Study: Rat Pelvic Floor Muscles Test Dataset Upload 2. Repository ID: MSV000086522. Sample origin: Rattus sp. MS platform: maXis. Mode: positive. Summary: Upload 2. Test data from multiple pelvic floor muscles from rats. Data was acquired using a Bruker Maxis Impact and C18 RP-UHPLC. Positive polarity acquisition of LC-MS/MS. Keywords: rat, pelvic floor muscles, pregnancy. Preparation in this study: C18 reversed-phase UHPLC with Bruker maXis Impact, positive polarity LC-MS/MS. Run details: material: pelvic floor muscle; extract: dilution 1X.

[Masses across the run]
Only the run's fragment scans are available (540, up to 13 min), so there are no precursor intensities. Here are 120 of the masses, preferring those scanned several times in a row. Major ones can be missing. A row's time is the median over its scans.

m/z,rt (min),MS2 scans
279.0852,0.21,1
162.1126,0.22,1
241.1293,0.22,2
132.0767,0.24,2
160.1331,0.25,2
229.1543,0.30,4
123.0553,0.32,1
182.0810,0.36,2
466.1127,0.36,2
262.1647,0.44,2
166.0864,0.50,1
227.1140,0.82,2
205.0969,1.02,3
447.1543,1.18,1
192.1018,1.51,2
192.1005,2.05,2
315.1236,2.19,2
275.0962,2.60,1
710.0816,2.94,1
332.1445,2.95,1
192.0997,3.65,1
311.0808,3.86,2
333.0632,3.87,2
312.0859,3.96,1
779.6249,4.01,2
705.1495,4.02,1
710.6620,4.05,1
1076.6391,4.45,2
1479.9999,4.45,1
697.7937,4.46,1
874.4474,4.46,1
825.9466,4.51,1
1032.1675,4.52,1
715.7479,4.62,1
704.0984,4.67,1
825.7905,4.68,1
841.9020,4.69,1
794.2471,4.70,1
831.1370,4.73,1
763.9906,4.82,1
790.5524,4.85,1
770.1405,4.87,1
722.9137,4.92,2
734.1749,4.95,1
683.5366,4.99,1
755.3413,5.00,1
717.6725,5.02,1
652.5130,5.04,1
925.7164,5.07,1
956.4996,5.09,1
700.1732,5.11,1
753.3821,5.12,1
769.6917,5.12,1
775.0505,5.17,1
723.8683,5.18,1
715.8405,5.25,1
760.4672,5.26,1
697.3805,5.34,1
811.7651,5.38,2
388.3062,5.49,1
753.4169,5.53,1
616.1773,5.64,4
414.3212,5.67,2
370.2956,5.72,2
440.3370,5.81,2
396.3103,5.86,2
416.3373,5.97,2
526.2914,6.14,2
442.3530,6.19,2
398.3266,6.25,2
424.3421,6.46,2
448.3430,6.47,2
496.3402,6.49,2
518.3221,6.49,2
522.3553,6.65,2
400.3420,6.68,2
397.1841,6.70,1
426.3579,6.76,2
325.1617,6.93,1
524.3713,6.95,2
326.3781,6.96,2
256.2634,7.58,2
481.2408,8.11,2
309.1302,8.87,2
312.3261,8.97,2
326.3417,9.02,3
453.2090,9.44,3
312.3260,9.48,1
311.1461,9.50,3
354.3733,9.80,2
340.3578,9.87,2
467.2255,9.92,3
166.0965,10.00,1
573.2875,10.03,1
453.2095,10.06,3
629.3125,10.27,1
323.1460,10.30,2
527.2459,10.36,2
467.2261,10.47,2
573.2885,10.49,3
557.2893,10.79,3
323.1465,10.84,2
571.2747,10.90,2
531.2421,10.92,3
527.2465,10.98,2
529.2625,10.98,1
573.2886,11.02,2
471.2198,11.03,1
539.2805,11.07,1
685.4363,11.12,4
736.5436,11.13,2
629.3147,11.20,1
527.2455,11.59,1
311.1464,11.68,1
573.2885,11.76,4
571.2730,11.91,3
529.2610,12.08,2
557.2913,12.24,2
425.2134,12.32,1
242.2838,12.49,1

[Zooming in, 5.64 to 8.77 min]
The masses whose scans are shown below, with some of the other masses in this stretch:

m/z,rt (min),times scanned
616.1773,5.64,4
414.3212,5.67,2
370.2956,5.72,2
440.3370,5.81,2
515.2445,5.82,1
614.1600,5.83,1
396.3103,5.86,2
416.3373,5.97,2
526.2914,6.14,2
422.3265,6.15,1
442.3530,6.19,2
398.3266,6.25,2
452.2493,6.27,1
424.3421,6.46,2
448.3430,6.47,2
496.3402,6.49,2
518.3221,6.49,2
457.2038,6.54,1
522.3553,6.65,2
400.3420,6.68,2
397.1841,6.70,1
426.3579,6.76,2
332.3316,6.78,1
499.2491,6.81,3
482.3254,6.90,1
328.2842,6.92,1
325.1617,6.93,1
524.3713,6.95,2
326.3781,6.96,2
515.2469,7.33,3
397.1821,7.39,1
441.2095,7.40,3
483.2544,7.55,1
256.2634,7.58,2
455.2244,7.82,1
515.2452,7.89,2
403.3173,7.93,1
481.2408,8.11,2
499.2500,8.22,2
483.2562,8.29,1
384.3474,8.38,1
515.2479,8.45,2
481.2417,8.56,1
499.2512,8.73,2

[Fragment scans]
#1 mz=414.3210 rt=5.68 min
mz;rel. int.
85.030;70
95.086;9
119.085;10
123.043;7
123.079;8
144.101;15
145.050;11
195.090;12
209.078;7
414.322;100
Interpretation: Lipid: CAR 16:1;O (C23H43NO5, [M+H]+). Only the carbons, unsaturation and extra oxygens of the chain are known.
Peak assignments: 414.322 = C23H44NO5+ precursor; 195.090 = C10H13NO3+•; 145.050 = C6H9O4+; 144.101 = C7H14NO2+; 119.085 = C9H11+; 95.086 = C7H11+

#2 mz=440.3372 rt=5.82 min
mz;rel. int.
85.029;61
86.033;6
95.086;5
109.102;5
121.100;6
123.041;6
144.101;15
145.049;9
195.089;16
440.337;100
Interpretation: Fragments are those of a acylcarnitine. Mass fits CAR 18:2;O, C25H45NO5, as [M+H]+.
Peak assignments: 440.337 = C25H46NO5+ precursor; 195.089 = C10H13NO3+•; 145.049 = C6H9O4+; 109.102 = C8H13+; 95.086 = C7H11+; 85.029 = C4H5O2+

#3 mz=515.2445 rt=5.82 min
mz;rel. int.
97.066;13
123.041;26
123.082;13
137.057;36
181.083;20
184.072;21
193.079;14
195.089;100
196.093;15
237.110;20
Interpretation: Formula: undetermined. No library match.

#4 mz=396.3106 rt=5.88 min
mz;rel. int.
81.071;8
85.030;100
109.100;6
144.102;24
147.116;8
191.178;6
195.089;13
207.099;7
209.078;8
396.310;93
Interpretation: Best ion formula, uncertain: C23H42NO4+. Another ion of the same compound would help confirm this.

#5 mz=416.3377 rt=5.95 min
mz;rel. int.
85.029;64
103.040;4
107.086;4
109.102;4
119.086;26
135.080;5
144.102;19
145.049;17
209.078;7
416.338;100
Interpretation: Lipid: CAR 16:0;O (C23H45NO5, [M+H]+).
Peak assignments: 416.338 = C23H46NO5+ precursor; 145.049 = C6H9O4+; 144.102 = C7H14NO2+; 135.080 = C9H11O+; 119.086 = C9H11+; 109.102 = C8H13+; 107.086 = C8H11+; 103.040 = C4H7O3+; 85.029 = C4H5O2+

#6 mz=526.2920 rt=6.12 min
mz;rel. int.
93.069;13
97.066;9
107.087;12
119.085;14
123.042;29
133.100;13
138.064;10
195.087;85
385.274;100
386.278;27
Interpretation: Lipid: LPE 22:6 (C27H44NO7P, [M+H]+).
Peak assignments: 385.274 = C25H37O3+; 133.100 = C10H13+; 107.087 = C8H11+; 93.069 = C7H9+

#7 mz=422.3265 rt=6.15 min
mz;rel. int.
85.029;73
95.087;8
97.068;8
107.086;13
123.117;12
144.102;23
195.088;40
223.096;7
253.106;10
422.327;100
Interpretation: Ion formula C25H44NO4+; adduct and structure open. Estimated probability 0.92. Class: Fatty Acyls.
Peak assignments: 422.327 = C25H44NO4+ precursor; 223.096 = C12H15O4+; 144.102 = C7H14NO2+; 123.117 = C9H15+; 107.086 = C8H11+; 85.029 = C4H5O2+

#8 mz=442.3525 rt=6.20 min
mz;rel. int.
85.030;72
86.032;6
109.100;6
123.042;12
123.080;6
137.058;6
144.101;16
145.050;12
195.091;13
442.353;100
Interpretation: Level 3: CAR 18:1;O | C25H47NO5 | [M+H]+. The places of the oxygens and of any double bond are not determined.
Peak assignments: 442.353 = C25H48NO5+ precursor; 145.050 = C6H9O4+; 123.080 = C8H11O+

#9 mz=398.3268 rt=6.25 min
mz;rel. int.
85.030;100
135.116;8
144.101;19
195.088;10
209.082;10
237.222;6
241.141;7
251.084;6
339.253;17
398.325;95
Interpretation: CAR 16:1, C23H43NO4, [M+H]+; acylcarnitine by its class-specific fragments. The chain is known only by its carbons and double bonds.
Peak assignments: 398.325 = C23H44NO4+ precursor; 339.253 = C20H35O4+ (C3H9N lost); 237.222 = C16H29O+; 135.116 = C10H15+

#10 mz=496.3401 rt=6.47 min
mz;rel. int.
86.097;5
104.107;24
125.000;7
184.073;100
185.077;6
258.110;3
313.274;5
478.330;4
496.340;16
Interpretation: LPC 16:0, C24H50NO7P, [M+H]+; lysophosphatidylcholine by its class-specific fragments.
Peak assignments: 496.340 = C24H51NO7P+ precursor; 313.274 = C19H37O3+; 184.073 = C5H15NO4P+; 125.000 = C2H6O4P+; 104.107 = C5H14NO+; 86.097 = C5H12N+

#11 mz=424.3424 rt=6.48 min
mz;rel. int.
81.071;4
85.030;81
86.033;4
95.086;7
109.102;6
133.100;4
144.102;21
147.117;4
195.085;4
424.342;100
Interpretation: Best ion formula, uncertain: C25H46NO4+. This scan alone may not settle the call.

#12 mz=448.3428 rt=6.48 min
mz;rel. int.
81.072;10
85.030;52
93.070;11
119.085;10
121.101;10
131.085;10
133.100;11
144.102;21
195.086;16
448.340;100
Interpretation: CAR 20:4, C27H45NO4, [M+H]+; acylcarnitine by its class-specific fragments.
Peak assignments: 448.340 = C27H46NO4+ precursor; 144.102 = C7H14NO2+; 131.085 = C10H11+; 121.101 = C9H13+; 119.085 = C9H11+; 93.070 = C7H9+

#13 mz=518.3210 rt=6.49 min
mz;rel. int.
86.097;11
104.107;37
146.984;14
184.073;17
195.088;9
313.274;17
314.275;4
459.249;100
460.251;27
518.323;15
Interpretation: Comes out with scan 10, and together they fit one molecule, C24H50NO7P, as [M+H]+ there and [M+Na]+ here. [M+Na]+ of C24H50NO7P. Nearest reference: LPC 16:0; the fit is partial. Branching and the place of the chain on the backbone are not determined. Compound class: lysophosphatidylcholine.
Peak assignments: 518.323 = C24H50NNaO7P+ precursor; 459.249 = C21H41NaO7P+ (C3H9N lost); 313.274 = C19H37O3+; 146.984 = C4H4O4P+; 104.107 = C5H14NO+; 86.097 = C5H12N+

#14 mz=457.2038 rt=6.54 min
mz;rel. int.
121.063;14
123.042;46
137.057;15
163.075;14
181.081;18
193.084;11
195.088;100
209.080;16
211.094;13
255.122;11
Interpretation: Best ion formula, uncertain: C20H34NaO10+. This spectrum alone may not be enough to confirm it.

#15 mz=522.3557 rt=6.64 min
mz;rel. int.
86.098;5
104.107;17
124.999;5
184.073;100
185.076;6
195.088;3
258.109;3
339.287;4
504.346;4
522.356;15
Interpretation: lysophosphatidylcholine; LPC 18:1; C26H52NO7P; [M+H]+.
Peak assignments: 522.356 = C26H53NO7P+ precursor; 184.073 = C5H15NO4P+; 124.999 = C2H6O4P+; 104.107 = C5H14NO+

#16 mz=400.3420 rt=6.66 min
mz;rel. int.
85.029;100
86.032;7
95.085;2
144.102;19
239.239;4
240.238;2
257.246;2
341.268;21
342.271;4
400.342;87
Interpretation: Level 3: CAR 16:0 | C23H45NO4 | [M+H]+. The spectrum gives chain length, not branching or attachment site.
Peak assignments: 400.342 = C23H46NO4+ precursor; 341.268 = C20H37O4+ (C3H9N lost); 144.102 = C7H14NO2+; 85.029 = C4H5O2+

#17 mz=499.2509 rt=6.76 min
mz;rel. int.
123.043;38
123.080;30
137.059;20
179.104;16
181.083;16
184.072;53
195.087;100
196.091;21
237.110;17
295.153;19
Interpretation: Small ions: 123.080 C8H11O+. Formula: undetermined. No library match.

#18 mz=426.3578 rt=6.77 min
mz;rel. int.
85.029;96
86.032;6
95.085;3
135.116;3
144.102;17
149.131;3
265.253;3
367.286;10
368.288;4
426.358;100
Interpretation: CAR 18:1, C25H47NO4, [M+H]+; acylcarnitine by its class-specific fragments.
Peak assignments: 367.286 = C22H39O4+ (C3H9N lost); 144.102 = C7H14NO2+; 85.029 = C4H5O2+

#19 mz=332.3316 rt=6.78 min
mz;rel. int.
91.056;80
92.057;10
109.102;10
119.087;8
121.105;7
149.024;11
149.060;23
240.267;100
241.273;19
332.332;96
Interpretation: Formula: undetermined. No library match.

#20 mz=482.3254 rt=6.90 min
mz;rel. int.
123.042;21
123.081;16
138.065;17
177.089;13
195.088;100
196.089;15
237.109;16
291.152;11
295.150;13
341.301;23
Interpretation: Small ions: 123.081 C8H11O+. Formula: undetermined. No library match.

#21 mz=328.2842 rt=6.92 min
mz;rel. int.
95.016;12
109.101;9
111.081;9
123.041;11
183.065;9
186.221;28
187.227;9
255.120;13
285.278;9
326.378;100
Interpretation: Ion formula C19H38NO3+; adduct and structure open. Some main peaks are unassigned, so the spectrum may be mixed.

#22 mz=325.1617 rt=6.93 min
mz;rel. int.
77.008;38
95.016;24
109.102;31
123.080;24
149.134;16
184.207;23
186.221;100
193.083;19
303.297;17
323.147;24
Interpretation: Small ions: 109.102 C8H13+. Formula: undetermined. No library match.

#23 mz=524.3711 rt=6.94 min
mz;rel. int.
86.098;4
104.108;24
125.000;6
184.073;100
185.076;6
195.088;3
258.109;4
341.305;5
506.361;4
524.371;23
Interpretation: [M+H]+ of LPC 18:0, C26H54NO7P (rule-based lipid annotation).
Peak assignments: 524.371 = C26H55NO7P+ precursor; 506.361 = C26H53NO6P+ (H2O lost); 341.305 = C21H41O3+; 184.073 = C5H15NO4P+; 125.000 = C2H6O4P+; 104.108 = C5H14NO+

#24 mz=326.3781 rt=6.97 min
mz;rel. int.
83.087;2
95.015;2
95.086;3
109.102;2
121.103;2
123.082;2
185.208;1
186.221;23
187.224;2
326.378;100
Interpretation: [M]+ of C22H48N; a weak lead is Didecyl-dimethylammonium, CCCCCCCCCC[N+](C)(C)CCCCCCCCCC or something close to it. Estimated probability 0.58.
Peak assignments: 326.378 = C22H48N+ precursor; 186.221 = C12H28N+

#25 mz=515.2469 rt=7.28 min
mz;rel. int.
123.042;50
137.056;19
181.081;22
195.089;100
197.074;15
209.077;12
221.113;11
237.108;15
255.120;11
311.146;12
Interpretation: Best ion formula, uncertain: C21H35N6O9+. This spectrum alone may not be enough to confirm it. Estimated probability 0.57.
Peak assignments: 311.146 = C12H19N6O4+; 255.120 = C9H15N6O3+; 237.108 = C8H17N2O6+; 221.113 = C8H17N2O5+; 209.077 = C6H13N2O6+; 195.089 = C10H13NO3+•; 181.081 = C5H13N2O5+; 137.056 = C3H9N2O4+

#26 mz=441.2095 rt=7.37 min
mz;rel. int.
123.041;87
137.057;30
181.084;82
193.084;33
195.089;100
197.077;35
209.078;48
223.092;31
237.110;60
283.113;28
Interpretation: Formula: undetermined. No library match.

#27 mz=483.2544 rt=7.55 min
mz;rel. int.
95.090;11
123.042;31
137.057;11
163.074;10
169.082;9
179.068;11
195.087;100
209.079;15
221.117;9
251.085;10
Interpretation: Formula: undetermined. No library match.

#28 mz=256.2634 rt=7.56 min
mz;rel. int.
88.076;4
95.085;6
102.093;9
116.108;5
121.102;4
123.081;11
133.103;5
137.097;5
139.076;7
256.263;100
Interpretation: Likely formula C16H33NO ([M+H]+, ion C16H34NO+).

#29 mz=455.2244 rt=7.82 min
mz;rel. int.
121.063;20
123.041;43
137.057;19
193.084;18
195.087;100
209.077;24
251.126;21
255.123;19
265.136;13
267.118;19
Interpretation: Best ion formula, uncertain: C21H36NaO9+. This spectrum alone may not be enough to confirm it. Estimated probability 0.64.
Peak assignments: 255.123 = C13H19O5+; 251.126 = C12H20NaO4+; 195.087 = C7H15O6+; 193.084 = C9H14NaO3+; 137.057 = C6H10NaO2+; 121.063 = C6H10NaO+

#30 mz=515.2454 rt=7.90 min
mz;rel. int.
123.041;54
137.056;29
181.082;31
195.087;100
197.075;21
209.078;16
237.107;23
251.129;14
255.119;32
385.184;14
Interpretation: Best ion formula, uncertain: C21H35N6O9+. This spectrum alone may not be enough to confirm it. Estimated probability 0.74.
Peak assignments: 385.184 = C15H25N6O6+; 255.119 = C8H19N2O7+; 251.129 = C15H15N4+; 209.078 = C7H9N6O2+; 195.087 = C7H15O6+; 181.082 = C5H13N2O5+; 137.056 = C3H9N2O4+

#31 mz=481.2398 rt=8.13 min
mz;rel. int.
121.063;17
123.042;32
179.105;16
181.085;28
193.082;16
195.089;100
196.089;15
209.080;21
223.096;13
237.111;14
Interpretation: Formula: undetermined. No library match.

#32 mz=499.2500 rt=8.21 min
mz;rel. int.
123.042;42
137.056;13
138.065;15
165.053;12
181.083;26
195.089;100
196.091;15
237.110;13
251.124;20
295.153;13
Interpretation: Best ion formula, uncertain: C23H40NaO10+.

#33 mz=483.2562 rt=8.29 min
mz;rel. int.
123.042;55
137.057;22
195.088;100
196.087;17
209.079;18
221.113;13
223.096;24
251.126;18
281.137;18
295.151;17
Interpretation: Formula: undetermined. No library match.

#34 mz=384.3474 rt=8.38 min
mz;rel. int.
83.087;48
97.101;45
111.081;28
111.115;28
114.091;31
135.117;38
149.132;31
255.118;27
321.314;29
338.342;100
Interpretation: Ion formula C23H46NO3+; adduct and structure open. Estimated probability 0.98.
Peak assignments: 338.342 = C22H44NO+ (CH2O2 lost); 149.132 = C11H17+; 135.117 = C10H15+; 114.091 = C6H12NO+; 111.081 = C7H11O+; 97.101 = C7H13+

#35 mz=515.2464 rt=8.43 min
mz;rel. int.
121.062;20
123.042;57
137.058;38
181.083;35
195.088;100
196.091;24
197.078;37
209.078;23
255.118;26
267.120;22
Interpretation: Best ion formula, uncertain: C21H35N6O9+. This spectrum alone may not be enough to confirm it. Estimated probability 0.66.
Peak assignments: 267.120 = C10H15N6O3+; 255.118 = C8H19N2O7+; 197.078 = C6H9N6O2+; 195.088 = C8H11N4O2+

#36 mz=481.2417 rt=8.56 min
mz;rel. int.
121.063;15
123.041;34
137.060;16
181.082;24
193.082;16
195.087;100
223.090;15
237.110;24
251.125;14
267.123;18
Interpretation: Small ions: 137.060 C8H9O2+. Formula: undetermined. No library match.

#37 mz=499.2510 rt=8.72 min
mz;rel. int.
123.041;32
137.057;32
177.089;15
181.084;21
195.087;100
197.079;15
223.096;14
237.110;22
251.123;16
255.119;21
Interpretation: Best ion formula, uncertain: C23H40NaO10+. Estimated probability 0.52.
Peak assignments: 237.110 = C11H18NaO4+; 223.096 = C12H15O4+; 197.079 = C8H14NaO4+; 195.087 = C7H15O6+; 181.084 = C8H14NaO3+; 177.089 = C9H14NaO2+; 137.057 = C6H10NaO2+

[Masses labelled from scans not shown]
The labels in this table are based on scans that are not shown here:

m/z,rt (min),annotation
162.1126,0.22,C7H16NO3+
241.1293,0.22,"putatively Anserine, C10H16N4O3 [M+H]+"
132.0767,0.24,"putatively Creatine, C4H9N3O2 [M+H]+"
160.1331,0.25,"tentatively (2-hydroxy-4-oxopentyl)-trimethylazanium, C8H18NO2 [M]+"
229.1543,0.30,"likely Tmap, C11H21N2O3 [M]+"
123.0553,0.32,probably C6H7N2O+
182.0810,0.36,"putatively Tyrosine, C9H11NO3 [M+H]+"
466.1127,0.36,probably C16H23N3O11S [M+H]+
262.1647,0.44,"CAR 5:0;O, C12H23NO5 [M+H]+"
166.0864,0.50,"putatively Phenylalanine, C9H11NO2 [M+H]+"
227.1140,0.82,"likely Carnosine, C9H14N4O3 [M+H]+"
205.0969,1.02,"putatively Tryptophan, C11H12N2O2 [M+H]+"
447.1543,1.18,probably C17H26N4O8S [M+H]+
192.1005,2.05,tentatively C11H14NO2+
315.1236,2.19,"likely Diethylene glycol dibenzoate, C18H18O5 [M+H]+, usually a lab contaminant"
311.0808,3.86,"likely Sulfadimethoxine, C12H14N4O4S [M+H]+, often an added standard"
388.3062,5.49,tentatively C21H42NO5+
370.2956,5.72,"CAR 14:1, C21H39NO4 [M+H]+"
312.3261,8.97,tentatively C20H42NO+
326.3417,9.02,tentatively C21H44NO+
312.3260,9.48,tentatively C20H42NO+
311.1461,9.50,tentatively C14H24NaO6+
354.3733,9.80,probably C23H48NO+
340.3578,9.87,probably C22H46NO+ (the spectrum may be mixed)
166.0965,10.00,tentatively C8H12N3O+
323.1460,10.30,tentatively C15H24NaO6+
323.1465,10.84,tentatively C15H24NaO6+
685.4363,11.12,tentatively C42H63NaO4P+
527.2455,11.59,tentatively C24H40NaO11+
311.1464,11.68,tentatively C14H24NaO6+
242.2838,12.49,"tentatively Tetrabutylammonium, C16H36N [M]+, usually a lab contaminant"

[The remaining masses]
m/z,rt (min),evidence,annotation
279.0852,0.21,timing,probably [M+K]+ of the molecule that gives 241.1293 (putatively Anserine)
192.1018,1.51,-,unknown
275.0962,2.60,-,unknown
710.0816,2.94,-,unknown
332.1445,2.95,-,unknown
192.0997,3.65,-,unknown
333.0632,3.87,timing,"probably [M+Na]+ of the molecule that gives 311.0808 (likely Sulfadimethoxine), often an added standard"
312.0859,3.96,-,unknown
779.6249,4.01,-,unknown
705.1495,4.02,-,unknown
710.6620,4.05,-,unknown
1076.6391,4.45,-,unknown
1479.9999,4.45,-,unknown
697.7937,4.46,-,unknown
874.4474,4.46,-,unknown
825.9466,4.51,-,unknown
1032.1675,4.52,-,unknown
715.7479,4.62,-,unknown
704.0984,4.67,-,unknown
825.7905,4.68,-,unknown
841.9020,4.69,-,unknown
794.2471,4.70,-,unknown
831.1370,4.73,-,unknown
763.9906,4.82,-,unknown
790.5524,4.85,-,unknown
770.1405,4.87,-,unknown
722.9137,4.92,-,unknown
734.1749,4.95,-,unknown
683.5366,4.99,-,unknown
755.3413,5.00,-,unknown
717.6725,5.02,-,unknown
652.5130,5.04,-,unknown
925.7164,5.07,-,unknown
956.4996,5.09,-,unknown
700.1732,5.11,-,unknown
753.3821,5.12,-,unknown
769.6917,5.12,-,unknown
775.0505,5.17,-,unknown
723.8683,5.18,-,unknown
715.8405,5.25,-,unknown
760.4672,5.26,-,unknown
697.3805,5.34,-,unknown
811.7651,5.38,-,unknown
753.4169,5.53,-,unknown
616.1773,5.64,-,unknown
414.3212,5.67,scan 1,"CAR 16:1;O, C23H43NO5 [M+H]+"
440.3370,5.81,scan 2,"CAR 18:2;O, C25H45NO5 [M+H]+"
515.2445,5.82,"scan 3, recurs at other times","unknown (perhaps background, or a peak's tail)"
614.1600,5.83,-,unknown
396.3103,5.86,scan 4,tentatively C23H42NO4+
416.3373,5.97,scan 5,"CAR 16:0;O, C23H45NO5 [M+H]+"
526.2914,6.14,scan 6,"LPE 22:6, C27H44NO7P [M+H]+"
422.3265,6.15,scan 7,C25H44NO4+
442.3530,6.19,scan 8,"CAR 18:1;O, C25H47NO5 [M+H]+"
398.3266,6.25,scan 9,"CAR 16:1, C23H43NO4 [M+H]+"
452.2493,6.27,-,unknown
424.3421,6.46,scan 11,tentatively C25H46NO4+
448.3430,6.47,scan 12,"CAR 20:4, C27H45NO4 [M+H]+"
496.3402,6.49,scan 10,"LPC 16:0, C24H50NO7P [M+H]+"
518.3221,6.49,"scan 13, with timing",probably [M+Na]+ of the molecule that gives 496.3402 (LPC 16:0)
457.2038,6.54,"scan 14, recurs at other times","tentatively C20H34NaO10+ (perhaps background, or a peak's tail)"
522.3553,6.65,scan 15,"LPC 18:1, C26H52NO7P [M+H]+"
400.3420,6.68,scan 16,"CAR 16:0, C23H45NO4 [M+H]+"
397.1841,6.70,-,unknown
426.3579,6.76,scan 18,"CAR 18:1, C25H47NO4 [M+H]+"
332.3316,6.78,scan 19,unknown
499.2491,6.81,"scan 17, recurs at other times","unknown (perhaps background, or a peak's tail)"
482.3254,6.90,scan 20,unknown
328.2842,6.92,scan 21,probably C19H38NO3+ (the spectrum may be mixed)
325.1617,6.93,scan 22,unknown
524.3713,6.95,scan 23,"LPC 18:0, C26H54NO7P [M+H]+"
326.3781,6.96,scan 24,"tentatively Didecyl-dimethylammonium or an isomer, C22H48N [M]+, usually a lab contaminant"
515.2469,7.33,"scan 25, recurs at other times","tentatively C21H35N6O9+ (perhaps background, or a peak's tail)"
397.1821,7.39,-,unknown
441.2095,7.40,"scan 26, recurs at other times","unknown (perhaps background, or a peak's tail)"
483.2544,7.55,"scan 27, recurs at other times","unknown (perhaps background, or a peak's tail)"
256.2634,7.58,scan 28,probably C16H33NO [M+H]+
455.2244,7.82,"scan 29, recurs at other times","tentatively C21H36NaO9+ (perhaps background, or a peak's tail)"
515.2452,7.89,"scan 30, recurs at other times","tentatively C21H35N6O9+ (perhaps background, or a peak's tail)"
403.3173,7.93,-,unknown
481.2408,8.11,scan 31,unknown
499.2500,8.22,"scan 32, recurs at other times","tentatively C23H40NaO10+ (perhaps background, or a peak's tail)"
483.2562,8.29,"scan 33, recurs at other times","unknown (perhaps background, or a peak's tail)"
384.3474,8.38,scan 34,C23H46NO3+
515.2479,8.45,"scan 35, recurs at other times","tentatively C21H35N6O9+ (perhaps background, or a peak's tail)"
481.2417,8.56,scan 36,unknown
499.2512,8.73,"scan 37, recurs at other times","tentatively C23H40NaO10+ (perhaps background, or a peak's tail)"
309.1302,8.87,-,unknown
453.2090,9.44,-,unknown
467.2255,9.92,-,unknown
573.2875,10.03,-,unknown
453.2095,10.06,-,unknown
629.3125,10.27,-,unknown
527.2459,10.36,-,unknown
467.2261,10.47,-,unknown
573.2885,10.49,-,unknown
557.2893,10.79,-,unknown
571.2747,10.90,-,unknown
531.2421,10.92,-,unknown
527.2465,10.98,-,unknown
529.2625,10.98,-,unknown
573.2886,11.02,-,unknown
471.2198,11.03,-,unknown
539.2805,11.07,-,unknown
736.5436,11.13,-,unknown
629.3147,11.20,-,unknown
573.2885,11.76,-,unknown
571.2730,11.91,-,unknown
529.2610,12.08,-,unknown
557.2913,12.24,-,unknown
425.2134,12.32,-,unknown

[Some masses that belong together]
- At 0.22 min, 2 masses probably come from one molecule, putatively Anserine (C10H16N4O3): 241.1293 [M+H]+ and 279.0852 [M+K]+.
- At 3.86 min, 2 masses probably come from one molecule, likely Sulfadimethoxine (C12H14N4O4S), often an added standard: 311.0808 [M+H]+ and 333.0632 [M+Na]+.
- At 6.49 min, 2 masses probably come from one molecule, LPC 16:0 (C24H50NO7P): 496.3402 [M+H]+ and 518.3221 [M+Na]+.